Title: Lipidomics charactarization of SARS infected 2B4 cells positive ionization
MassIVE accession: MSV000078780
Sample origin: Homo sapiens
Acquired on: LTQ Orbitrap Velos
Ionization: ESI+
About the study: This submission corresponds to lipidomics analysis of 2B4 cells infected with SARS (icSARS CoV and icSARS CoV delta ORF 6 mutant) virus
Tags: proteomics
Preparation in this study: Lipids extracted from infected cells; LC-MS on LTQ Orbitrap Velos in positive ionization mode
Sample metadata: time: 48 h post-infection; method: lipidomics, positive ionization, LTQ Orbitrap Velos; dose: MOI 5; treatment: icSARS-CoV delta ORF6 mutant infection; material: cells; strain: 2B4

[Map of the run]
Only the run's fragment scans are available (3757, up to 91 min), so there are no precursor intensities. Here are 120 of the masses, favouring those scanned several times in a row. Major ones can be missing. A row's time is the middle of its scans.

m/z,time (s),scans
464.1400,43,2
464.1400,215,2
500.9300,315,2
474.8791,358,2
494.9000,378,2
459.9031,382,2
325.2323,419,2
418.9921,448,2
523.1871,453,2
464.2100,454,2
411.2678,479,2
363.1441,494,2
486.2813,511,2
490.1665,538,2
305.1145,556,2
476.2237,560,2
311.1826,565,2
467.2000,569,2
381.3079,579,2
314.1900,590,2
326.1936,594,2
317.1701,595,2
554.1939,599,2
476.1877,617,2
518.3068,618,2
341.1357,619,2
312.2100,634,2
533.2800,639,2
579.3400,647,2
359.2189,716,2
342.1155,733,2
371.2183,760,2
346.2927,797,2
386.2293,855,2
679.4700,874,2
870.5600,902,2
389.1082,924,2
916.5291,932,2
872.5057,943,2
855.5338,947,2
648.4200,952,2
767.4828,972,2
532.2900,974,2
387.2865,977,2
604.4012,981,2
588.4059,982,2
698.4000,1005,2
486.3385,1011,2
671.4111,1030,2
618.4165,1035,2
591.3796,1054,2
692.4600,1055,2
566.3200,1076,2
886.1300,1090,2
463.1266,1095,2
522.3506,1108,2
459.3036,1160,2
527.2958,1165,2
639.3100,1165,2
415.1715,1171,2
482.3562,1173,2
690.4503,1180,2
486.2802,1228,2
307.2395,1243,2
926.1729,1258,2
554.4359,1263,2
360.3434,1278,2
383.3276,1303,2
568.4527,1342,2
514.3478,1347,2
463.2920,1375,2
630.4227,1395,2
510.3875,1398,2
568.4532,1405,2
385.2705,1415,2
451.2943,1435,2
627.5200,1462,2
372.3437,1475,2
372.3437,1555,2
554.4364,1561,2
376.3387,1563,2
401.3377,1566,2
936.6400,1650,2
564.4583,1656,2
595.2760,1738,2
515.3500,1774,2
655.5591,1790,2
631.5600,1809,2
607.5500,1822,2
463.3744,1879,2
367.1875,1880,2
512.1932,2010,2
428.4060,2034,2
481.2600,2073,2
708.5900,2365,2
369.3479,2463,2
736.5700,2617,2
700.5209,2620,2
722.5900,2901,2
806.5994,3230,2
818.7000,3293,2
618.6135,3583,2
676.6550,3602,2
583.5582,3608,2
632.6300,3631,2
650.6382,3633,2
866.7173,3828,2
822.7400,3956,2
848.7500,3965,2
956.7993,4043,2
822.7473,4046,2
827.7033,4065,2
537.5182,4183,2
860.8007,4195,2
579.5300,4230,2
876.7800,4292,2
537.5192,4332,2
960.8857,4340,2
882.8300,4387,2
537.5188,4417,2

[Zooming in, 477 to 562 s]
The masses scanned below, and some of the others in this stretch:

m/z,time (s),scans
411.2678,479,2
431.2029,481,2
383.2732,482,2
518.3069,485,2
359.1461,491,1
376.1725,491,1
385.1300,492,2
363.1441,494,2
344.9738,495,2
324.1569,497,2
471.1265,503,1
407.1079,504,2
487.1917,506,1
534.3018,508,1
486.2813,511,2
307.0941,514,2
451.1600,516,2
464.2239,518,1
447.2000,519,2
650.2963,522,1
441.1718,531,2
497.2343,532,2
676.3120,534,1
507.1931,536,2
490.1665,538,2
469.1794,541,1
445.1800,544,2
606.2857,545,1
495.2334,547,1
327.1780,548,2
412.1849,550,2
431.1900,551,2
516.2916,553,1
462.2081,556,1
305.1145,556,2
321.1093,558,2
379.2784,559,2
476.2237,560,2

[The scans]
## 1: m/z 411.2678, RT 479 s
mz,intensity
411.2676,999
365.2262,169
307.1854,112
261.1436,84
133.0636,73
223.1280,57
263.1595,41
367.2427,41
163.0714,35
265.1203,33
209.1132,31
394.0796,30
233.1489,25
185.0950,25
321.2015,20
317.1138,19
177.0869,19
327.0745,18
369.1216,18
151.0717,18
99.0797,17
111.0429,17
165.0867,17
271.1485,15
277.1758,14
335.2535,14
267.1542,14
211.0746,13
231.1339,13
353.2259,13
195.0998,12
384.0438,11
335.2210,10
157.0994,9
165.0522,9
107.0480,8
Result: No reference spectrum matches. Formula: undetermined. Losses from the precursor: C2H6O to 365.2262. Fragments with one fitting formula: 157.0994 C12H13+, 99.0797 C6H11O+.

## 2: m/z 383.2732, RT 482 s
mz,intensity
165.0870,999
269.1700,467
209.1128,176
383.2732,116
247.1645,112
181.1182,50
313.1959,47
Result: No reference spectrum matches. Ranked ion formulas (unconfirmed): C20H40NaO5+ 0.15.

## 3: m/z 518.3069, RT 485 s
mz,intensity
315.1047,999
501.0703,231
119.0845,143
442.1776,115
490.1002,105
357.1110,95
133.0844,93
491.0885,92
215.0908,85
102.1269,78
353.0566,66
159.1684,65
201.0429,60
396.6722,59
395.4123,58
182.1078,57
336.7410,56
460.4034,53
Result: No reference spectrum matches. Formula: undetermined. Fragments with one fitting formula: 119.0845 C9H11+, 102.1269 C6H16N+.

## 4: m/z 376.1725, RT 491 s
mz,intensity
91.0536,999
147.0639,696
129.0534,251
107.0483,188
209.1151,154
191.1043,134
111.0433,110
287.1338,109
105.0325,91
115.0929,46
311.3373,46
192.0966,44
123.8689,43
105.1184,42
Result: Best ion formula, uncertain: C20H26NO6+.
Peak assignments: 91.0536 C7H7+ | 105.0325 C7H5O+ | 107.0483 C7H7O+ | 111.0433 C6H7O2+ | 129.0534 C6H9O3+ | 147.0639 C6H11O4+ | 191.1043 C12H15O2+ | 209.1151 C12H17O3+ | 287.1338 C13H21NO6+•

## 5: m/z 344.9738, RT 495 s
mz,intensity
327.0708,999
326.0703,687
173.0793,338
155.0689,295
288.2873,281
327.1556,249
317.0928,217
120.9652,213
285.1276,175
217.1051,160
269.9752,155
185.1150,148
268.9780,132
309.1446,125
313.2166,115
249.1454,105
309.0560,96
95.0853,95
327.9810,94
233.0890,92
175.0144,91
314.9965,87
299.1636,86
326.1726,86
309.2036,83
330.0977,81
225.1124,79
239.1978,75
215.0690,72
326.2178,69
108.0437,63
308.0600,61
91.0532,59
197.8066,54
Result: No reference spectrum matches. Formula: undetermined. Fragments with one fitting formula: 108.0437 C6H6NO+, 95.0853 C7H11+, 91.0532 C7H7+.

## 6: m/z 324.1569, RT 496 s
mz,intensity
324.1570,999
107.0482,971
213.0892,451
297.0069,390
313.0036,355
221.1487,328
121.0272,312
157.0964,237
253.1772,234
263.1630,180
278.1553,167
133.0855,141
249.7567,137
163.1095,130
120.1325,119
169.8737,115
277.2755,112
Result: Best ion formula, uncertain: C20H22NO3+.

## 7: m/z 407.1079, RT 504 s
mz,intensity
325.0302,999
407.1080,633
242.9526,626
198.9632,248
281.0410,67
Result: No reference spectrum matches. Ranked ion formulas (unconfirmed): C17H20N4O6P+ 0.17; C16H24O10P+ 0.11; C15H23N2O9S+ 0.11.

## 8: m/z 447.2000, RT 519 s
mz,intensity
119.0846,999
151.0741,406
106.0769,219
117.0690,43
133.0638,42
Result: Ion C24H31O8+, likely [M+H]+ of C24H30O8; structure open.
Peak assignments: 106.0769 C8H10+• | 117.0690 C9H9+ | 119.0846 C9H11+ | 133.0638 C9H9O+ | 151.0741 C9H11O2+
Candidates for C24H30O8 [M+H]+, with the chance of each: 0.13 COc1ccc(C2OC3COC(c4ccc(C)c(C)c4)OC3C(C(O)CO)O2)cc1OC | 0.09 COc1ccc(C2OCC3OC(c4ccc(C)c(C)c4)OC(C(O)CO)C3O2)cc1OC | 0.78 other

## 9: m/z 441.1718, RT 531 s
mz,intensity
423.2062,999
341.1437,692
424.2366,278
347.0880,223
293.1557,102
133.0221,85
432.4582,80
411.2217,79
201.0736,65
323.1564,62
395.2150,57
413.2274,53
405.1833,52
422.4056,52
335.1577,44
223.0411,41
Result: Best ion formula, uncertain: C21H29O10+. This scan alone may not settle the call. Much of the strong signal is not assigned to this ion.

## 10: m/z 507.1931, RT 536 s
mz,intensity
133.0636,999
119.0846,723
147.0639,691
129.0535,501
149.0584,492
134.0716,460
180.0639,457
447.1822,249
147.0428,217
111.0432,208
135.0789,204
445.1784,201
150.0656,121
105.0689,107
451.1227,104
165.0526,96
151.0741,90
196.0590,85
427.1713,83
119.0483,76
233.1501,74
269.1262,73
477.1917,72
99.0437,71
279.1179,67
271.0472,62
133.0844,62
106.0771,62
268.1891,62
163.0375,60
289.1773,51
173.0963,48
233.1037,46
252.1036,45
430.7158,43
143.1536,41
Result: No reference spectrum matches. Ranked ion formulas (unconfirmed): C24H31N2O10+ 0.38. Fragments with one fitting formula: 129.0535 C6H9O3+, 119.0846 C9H11+, 111.0432 C6H7O2+, 105.0689 C8H9+, 99.0437 C5H7O2+.

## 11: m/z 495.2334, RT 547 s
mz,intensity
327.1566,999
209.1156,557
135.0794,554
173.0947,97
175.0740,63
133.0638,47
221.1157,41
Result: The ion is C29H35O7+.
Peak assignments: 133.0638 C9H9O+ | 135.0794 C9H11O+ | 173.0947 C12H13O+ | 175.0740 C11H11O2+ | 209.1156 C12H17O3+ | 221.1157 C13H17O3+ | 327.1566 C20H23O4+

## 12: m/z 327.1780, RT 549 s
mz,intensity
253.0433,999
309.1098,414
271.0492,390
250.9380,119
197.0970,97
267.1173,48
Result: Best ion formula, uncertain: C17H27O6+. This scan alone may not settle the call. Much of the strong signal is not assigned to this ion.

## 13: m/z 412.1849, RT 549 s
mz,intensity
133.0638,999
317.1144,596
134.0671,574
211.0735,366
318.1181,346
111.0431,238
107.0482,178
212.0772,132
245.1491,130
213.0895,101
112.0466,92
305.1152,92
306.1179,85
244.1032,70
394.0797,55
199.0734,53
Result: The ion is C21H31ClNO5+. This scan alone may not settle the call.
Peak assignments: 107.0482 C7H7O+ | 111.0431 C6H7O2+ | 133.0638 C9H9O+ | 199.0734 C13H11O2+ | 211.0735 C14H11O2+ | 213.0895 C14H13O2+ | 317.1144 C18H20ClNO2+•

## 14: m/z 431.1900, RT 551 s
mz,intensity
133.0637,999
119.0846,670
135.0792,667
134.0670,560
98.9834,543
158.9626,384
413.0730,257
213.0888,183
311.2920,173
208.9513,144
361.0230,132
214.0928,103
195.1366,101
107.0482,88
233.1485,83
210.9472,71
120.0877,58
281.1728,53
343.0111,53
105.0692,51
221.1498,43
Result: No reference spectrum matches. Formula: undetermined. Fragments with one fitting formula: 119.0846 C9H11+, 107.0482 C7H7O+, 105.0692 C8H9+.

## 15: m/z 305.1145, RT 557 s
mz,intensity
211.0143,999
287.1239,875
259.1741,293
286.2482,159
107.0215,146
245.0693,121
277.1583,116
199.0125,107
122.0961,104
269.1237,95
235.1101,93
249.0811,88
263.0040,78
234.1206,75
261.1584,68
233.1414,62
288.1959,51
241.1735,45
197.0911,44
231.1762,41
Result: The ion is C20H17O3+. This scan alone may not settle the call. Much of the strong signal is not assigned to this ion.

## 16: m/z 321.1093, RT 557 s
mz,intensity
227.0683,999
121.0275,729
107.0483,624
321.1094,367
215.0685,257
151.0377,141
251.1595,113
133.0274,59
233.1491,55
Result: Ion C20H17O4+, likely [M+H]+ of C20H16O4; structure open.
Peak assignments: 107.0483 C7H7O+ | 121.0275 C7H5O2+ | 133.0274 C8H5O2+ | 151.0377 C8H7O3+ | 215.0685 C13H11O3+ | 227.0683 C14H11O3+ (C6H6O lost) | 321.1094 C20H17O4+ (precursor)

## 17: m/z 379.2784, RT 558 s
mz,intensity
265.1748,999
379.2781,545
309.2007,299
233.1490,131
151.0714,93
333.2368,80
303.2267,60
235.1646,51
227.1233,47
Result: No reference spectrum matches. Ranked ion formulas (unconfirmed): C21H40NaO4+ 0.22.

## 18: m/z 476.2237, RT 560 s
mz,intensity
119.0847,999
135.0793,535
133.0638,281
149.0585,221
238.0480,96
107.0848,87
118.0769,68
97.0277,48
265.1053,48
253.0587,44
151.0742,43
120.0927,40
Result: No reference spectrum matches. Ranked ion formulas (unconfirmed): C25H34NO8+ 0.81. The first would be C25H30O8 as [M+NH4]+. Under C25H34NO8+: peaks explained: 265.1053 C14H17O5+, 238.0480 C14H8NO3+, 151.0742 C9H11O2+, 149.0585 C9H9O2+, 135.0793 C9H11O+, 133.0638 C9H9O+, 119.0847 C9H11+, 107.0848 C8H11+, 97.0277 C5H5O2+.

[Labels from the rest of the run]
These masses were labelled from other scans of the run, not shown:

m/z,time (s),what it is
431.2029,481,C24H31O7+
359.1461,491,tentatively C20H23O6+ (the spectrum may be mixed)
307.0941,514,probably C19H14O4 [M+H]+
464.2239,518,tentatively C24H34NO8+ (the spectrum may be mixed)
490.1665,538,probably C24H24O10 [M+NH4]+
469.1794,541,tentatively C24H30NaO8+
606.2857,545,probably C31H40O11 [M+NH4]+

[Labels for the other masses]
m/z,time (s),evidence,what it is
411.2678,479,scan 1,unlabelled
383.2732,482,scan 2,unlabelled
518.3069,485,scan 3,unlabelled
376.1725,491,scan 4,tentatively C20H26NO6+
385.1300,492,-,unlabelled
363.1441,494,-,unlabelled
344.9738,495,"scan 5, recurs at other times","unlabelled (perhaps background, or a peak's tail)"
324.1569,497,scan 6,tentatively C20H22NO3+
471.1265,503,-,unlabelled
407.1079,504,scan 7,unlabelled
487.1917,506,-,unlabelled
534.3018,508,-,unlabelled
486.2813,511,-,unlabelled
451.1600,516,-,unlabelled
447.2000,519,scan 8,probably C24H30O8 [M+H]+
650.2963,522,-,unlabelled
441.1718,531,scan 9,tentatively C21H29O10+ (the spectrum may be mixed)
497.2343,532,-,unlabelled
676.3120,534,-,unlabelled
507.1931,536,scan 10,unlabelled
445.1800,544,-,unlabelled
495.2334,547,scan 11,C29H35O7+
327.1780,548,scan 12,tentatively C17H27O6+ (the spectrum may be mixed)
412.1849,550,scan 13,probably C21H31ClNO5+
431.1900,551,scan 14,unlabelled
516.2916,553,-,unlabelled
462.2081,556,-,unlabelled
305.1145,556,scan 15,probably C20H17O3+ (the spectrum may be mixed)
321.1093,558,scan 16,probably C20H16O4 [M+H]+
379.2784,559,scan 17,unlabelled
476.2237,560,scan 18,unlabelled